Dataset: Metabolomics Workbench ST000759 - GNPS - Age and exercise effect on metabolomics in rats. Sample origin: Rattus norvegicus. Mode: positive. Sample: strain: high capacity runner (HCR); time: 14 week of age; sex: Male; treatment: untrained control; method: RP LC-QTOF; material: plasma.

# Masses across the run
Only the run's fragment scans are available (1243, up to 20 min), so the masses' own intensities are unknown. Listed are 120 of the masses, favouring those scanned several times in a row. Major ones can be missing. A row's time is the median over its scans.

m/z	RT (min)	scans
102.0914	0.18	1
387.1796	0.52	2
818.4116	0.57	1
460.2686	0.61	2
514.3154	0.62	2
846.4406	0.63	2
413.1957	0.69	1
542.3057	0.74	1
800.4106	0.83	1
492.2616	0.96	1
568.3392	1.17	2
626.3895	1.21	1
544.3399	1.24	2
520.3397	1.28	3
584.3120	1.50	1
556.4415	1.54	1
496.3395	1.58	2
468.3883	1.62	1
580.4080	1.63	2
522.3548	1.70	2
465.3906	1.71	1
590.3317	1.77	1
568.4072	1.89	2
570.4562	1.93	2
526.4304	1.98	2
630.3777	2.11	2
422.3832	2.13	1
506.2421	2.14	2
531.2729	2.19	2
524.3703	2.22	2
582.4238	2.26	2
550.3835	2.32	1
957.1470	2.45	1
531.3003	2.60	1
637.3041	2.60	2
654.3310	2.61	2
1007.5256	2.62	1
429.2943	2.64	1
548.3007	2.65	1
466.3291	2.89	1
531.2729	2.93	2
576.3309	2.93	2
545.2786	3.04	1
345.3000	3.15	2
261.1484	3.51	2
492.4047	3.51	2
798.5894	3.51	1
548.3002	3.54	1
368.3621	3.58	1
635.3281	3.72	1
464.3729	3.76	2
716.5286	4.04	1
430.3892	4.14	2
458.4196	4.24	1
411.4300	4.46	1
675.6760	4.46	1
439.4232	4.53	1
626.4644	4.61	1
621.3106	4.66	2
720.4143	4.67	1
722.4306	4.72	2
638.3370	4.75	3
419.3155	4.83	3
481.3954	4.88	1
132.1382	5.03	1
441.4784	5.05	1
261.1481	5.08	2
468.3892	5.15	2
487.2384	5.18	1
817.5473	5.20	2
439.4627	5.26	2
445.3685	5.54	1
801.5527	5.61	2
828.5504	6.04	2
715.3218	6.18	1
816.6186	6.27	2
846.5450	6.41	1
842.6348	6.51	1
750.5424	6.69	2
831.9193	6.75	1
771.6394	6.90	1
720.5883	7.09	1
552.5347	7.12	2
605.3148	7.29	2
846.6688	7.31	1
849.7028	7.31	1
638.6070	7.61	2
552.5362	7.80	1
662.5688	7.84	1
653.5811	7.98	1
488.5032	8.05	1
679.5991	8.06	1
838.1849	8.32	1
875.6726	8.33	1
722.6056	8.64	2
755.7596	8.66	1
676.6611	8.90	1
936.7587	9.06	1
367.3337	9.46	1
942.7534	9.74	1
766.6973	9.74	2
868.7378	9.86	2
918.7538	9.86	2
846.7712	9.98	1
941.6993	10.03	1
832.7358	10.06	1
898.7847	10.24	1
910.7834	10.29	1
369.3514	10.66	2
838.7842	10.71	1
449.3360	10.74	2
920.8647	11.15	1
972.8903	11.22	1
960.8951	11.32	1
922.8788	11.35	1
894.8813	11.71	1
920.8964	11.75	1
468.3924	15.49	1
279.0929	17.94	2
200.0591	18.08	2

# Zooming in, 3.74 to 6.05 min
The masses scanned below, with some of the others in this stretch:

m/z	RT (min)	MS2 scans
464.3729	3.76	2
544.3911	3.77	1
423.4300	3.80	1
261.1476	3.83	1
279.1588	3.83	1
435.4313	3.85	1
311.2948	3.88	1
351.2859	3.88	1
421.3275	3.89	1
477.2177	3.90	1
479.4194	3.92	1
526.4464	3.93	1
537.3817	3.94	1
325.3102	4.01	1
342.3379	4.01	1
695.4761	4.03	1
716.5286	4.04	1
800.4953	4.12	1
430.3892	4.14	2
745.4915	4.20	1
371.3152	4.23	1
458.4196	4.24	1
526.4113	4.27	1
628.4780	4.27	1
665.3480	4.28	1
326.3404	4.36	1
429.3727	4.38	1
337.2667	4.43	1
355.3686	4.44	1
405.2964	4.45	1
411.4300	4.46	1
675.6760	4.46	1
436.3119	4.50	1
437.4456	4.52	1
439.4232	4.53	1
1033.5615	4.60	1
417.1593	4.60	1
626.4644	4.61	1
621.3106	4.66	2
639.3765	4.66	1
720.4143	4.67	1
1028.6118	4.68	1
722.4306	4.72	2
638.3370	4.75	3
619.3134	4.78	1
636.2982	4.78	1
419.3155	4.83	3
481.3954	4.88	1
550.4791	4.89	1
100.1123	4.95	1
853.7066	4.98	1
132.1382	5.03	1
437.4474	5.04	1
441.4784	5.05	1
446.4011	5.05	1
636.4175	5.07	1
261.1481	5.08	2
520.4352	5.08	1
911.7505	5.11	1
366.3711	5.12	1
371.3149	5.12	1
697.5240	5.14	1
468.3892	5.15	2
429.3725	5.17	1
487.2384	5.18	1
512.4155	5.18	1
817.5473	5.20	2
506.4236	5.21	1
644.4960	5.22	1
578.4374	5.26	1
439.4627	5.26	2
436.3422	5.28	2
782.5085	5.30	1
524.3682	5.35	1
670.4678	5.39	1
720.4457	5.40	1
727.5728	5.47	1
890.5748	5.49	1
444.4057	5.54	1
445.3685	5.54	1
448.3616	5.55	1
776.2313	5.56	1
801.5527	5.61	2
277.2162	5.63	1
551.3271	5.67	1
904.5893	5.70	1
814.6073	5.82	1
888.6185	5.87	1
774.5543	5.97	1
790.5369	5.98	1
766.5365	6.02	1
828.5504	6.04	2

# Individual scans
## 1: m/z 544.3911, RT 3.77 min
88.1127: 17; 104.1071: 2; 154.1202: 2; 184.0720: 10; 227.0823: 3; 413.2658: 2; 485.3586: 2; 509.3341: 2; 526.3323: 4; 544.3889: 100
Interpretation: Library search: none. Formula: undetermined. Fragments with one fitting formula: 104.1071 C5H14NO+, 88.1127 C5H14N+.

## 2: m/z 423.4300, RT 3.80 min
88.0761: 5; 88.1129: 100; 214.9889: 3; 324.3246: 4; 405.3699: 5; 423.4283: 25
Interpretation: Ion formula probably C27H55N2O+. (p = 0.73)

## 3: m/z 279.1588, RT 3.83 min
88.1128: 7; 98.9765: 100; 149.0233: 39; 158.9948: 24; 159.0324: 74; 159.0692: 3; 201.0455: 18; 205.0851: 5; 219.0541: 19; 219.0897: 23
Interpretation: Likely calcium adduct ion: CaC10H27N2O4+. (p = 0.73)

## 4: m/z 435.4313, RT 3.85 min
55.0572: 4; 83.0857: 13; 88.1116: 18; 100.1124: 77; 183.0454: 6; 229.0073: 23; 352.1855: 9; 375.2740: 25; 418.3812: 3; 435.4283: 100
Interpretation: Ion formula probably C28H55N2O+. This scan alone may not settle the call. (p = 0.71)

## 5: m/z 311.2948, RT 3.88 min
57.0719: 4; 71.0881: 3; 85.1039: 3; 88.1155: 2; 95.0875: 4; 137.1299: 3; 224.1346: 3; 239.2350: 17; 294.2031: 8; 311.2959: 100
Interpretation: Ion formula probably C20H39O2+.

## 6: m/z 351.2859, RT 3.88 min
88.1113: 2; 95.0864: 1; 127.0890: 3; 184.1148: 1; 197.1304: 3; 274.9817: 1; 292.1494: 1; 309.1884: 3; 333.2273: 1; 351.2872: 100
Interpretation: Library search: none. Formula: undetermined. Fragments with one fitting formula: 95.0864 C7H11+, 88.1113 C5H14N+.

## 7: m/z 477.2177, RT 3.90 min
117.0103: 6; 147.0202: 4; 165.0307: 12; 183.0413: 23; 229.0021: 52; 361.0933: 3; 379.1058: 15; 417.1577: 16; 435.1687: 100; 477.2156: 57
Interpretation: Ion formula probably C22H39O7P2+. (p = 0.74)

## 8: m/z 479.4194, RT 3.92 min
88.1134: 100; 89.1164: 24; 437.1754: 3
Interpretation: Ion formula probably C29H55N2O3+.

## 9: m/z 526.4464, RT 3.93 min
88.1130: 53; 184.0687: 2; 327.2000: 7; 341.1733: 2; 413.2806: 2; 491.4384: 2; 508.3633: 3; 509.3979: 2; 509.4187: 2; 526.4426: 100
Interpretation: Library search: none. Formula candidates: C31H60NO5+ 0.75. Fragments with one fitting formula: 88.1130 C5H14N+.

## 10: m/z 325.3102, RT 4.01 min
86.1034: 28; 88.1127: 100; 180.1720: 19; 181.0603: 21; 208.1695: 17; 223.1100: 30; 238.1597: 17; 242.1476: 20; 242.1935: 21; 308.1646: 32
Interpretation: Ion formula probably C21H41O2+. This scan alone may not settle the call.

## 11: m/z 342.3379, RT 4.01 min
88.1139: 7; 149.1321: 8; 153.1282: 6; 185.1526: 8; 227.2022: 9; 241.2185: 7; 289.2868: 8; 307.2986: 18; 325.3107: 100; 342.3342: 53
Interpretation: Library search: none. Formula candidates: C21H44NO2+ 0.55. Top candidate: [M+H]+ of C21H43NO2. Neutral losses: NH3 to 325.3107.

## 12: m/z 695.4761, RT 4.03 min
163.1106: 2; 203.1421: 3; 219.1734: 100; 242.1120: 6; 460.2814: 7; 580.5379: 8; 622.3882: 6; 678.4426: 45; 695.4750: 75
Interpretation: Ion formula probably C40H63N4O6+. (p = 0.67)

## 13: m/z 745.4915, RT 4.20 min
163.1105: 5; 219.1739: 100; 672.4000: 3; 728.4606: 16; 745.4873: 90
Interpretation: [M+NH4]+ of C44H61N3O6; best candidate, uncertain: CC(C)(C)c1cc(Cn2c(=O)n(Cc3cc(C(C)(C)C)c(O)c(C(C)(C)C)c3)c(=O)n(Cc3cc(C(C)(C)C)c(O)c(C(C)(C)C)c3)c2=O)ccc1O. (p = 0.67). Class: Benzene and substituted derivatives.
Ranked candidates for C44H61N3O6 [M+NH4]+: CC(C)(C)c1cc(Cn2c(=O)n(Cc3cc(C(C)(C)C)c(O)c(C(C)(C)C)c3)c(=O)n(Cc3cc(C(C)(C)C)c(O)c(C(C)(C)C)c3)c2=O)ccc1O: 67%; other: 33%

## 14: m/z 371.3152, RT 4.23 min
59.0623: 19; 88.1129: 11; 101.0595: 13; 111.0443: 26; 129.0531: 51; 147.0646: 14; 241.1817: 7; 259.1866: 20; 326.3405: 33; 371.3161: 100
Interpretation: Ion formula C22H43O4+; adduct and structure open. This scan alone may not settle the call.

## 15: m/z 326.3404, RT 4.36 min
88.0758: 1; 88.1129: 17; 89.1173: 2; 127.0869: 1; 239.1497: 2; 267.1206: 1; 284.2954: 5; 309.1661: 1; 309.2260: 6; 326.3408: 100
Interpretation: Likely formula C21H43NO ([M+H]+, ion C21H44NO+). This scan alone may not settle the call. (p = 0.70)

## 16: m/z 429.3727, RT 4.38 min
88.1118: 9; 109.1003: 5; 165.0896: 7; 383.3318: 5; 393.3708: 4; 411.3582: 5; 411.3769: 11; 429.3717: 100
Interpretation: Ion formula probably C29H49O2+. The call may need more than this one scan.

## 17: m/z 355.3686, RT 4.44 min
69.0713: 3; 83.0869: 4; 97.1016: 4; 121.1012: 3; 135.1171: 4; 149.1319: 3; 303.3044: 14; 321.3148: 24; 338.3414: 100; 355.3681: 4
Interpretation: Ion formula probably C22H47N2O+. (p = 0.81)

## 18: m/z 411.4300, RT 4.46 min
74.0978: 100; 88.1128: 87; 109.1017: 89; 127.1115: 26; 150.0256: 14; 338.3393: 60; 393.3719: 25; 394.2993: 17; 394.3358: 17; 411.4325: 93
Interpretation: Ion formula probably C26H55N2O+. This scan alone may not settle the call.

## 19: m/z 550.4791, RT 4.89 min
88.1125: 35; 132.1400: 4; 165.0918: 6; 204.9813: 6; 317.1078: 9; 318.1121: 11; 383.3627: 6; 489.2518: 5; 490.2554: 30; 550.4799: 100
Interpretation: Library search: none. Formula: undetermined. Fragments with one fitting formula: 165.0918 C10H13O2+, 88.1125 C5H14N+.

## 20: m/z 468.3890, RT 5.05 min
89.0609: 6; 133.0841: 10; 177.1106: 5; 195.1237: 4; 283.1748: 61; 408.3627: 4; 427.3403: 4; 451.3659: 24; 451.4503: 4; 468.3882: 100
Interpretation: Likely formula C24H50O7 ([M+NH4]+, ion C24H54NO7+). This scan alone may not settle the call. (p = 0.90).
Ranked candidates for C24H50O7 [M+NH4]+: Hexaethylene glycol monododecyl ether, CCCCCCCCCCCCOCCOCCOCCOCCOCCOCCO: 28%; CCCCCCCCCCC(C)OCCOCCOCCOCCOCCOCCO (in silico): 6%; other: 66%

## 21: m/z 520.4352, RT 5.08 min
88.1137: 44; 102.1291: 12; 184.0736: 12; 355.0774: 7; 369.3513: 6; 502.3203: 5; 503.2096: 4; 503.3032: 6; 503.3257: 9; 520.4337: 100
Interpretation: Ion formula probably C32H58NO4+.

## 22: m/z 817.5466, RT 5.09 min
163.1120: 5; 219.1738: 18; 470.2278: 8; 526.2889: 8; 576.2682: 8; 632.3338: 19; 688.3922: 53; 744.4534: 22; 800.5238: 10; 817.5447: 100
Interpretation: Ion formula probably C48H73N4O7+. This scan alone may not settle the call. (p = 0.72)

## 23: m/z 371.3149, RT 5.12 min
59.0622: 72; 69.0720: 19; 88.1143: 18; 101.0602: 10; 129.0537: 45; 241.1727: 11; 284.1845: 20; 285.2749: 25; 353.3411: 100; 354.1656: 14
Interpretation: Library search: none. Formula: undetermined. Fragments with one fitting formula: 101.0602 C5H9O2+.

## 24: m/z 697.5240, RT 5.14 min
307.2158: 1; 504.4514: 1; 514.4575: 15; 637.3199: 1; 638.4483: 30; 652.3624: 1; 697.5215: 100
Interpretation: Ion formula probably C37H75N2NaO6P+. This scan alone may not settle the call.

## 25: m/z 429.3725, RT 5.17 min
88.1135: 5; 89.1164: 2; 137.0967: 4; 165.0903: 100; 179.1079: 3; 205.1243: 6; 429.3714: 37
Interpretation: Ion formula C29H49O2+; adduct and structure open. This scan alone may not settle the call. (p = 0.96).
Ranked candidates for C29H48O2 [M+H]+: Cc1c(C)c2c(c(C)c1O)CCC(C)(C=CCC(C)CCCC(C)CCCC(C)C)O2: 23%; other: 77%

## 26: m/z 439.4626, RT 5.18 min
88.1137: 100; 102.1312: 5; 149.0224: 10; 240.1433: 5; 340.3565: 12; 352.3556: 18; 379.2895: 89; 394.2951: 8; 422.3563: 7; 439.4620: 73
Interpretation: Ion formula C28H59N2O+; adduct and structure open. This scan alone may not settle the call.

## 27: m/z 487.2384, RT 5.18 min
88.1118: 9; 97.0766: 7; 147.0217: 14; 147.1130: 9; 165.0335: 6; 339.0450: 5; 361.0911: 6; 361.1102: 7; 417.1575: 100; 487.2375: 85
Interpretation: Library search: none. Formula: undetermined. Fragments with one fitting formula: 147.1130 C6H15N2O2+, 97.0766 C5H9N2+, 88.1118 C5H14N+.

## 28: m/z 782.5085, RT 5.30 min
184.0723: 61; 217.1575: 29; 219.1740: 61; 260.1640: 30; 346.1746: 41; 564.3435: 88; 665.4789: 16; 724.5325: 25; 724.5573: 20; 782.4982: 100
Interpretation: Ion formula probably C44H74NNaO7P+. This ion alone may not settle the call. (p = 0.56)

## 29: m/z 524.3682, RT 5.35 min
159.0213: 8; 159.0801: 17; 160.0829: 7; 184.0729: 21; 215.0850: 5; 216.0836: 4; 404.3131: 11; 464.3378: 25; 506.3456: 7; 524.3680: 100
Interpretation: [M+H]+ of LPC 18:0, C26H54NO7P (rule-based lipid annotation).

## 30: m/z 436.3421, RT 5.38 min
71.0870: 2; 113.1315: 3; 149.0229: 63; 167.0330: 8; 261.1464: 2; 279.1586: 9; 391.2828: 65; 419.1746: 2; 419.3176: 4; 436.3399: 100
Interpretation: Likely formula C26H42O4 ([M+NH4]+, ion C26H46NO4+). (p = 0.94)

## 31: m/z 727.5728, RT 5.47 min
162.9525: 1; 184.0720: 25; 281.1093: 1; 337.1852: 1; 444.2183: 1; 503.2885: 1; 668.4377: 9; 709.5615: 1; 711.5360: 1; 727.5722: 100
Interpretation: [M+H]+ of SM 36:3;O2, C41H79N2O6P (rule-based lipid annotation).

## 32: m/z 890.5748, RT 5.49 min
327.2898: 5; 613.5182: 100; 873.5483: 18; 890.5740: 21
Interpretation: Likely formula C46H81O13P ([M+NH4]+, ion C46H85NO13P+). (p = 0.99)

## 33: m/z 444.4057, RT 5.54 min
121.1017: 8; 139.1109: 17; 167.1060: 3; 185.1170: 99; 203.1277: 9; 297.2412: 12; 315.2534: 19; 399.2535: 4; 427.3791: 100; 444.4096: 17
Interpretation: Likely formula C26H50O4 ([M+NH4]+, ion C26H54NO4+). (p = 1.00)

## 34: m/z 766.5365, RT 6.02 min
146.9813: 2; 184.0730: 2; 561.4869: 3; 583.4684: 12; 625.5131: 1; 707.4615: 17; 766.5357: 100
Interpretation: Likely formula C41H78NO8P ([M+Na]+, ion C41H78NNaO8P+). (p = 0.98)

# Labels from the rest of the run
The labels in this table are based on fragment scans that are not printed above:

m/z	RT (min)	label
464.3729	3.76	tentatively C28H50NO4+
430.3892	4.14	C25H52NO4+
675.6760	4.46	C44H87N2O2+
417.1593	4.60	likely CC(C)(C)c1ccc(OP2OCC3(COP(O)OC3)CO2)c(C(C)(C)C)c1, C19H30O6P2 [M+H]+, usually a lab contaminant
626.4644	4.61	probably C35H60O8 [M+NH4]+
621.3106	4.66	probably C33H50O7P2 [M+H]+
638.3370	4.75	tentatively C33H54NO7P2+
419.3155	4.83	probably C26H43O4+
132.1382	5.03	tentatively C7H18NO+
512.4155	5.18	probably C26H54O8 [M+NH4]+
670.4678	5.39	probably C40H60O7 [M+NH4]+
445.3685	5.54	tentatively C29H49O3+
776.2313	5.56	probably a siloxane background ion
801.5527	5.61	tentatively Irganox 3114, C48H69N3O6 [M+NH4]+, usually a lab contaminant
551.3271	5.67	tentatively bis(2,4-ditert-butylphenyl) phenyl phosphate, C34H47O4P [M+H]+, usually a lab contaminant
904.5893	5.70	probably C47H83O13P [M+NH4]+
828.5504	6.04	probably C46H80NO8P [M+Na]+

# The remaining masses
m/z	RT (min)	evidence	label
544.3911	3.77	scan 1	unassigned
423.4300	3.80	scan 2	tentatively C27H55N2O+
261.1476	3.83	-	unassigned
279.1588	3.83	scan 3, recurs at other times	probably a calcium adduct ion (perhaps background, or a peak's tail)
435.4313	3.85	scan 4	tentatively C28H55N2O+
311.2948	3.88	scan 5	tentatively C20H39O2+
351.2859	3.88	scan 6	unassigned
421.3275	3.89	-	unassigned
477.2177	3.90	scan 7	tentatively C22H39O7P2+
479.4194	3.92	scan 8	tentatively C29H55N2O3+
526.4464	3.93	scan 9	unassigned
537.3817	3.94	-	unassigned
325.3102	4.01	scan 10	tentatively C21H41O2+
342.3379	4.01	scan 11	unassigned
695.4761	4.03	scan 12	tentatively C40H63N4O6+
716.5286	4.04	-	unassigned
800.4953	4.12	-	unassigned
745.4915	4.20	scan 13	tentatively CC(C)(C)c1cc(Cn2c(=O)n(Cc3cc(C(C)(C)C)c(O)c(C(C)(C)C)c3)c(=O)n(Cc3cc(C(C)(C)C)c(O)c(C(C)(C)C)c3)c2=O)ccc1O, C44H61N3O6 [M+NH4]+, usually a lab contaminant
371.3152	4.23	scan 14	probably C22H43O4+
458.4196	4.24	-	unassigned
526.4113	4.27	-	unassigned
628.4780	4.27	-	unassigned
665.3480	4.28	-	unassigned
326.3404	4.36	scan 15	probably C21H43NO [M+H]+
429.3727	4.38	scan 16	tentatively C29H49O2+
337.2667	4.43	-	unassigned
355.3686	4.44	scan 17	tentatively C22H47N2O+
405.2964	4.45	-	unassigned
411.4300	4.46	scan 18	tentatively C26H55N2O+
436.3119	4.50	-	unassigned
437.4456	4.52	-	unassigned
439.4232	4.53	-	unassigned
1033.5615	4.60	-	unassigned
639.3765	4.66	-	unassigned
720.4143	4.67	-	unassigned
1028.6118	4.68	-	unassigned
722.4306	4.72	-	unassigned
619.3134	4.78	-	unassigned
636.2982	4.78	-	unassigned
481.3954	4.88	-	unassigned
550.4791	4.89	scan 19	unassigned
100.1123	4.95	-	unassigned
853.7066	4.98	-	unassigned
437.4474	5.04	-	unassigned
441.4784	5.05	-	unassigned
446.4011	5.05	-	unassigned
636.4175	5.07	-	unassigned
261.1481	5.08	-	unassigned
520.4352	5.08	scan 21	tentatively C32H58NO4+
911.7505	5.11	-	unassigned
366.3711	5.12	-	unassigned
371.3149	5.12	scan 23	unassigned
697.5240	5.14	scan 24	tentatively C37H75N2NaO6P+
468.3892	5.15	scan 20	probably C24H50O7 [M+NH4]+
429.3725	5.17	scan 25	probably C29H49O2+
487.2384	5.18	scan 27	unassigned
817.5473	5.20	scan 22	tentatively C48H73N4O7+
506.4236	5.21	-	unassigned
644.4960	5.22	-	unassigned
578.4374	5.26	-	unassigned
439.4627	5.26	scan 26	probably C28H59N2O+
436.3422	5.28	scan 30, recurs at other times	probably C26H42O4 [M+NH4]+ (perhaps background, or a peak's tail)
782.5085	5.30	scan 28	tentatively C44H74NNaO7P+
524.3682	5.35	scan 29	LPC 18:0, C26H54NO7P [M+H]+
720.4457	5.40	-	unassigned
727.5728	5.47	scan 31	SM 36:3;O2, C41H79N2O6P [M+H]+
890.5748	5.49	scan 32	probably C46H81O13P [M+NH4]+
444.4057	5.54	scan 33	probably C26H50O4 [M+NH4]+
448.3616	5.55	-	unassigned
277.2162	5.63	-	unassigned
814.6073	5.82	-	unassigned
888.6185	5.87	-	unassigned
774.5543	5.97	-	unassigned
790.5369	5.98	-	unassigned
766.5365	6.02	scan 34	probably C41H78NO8P [M+Na]+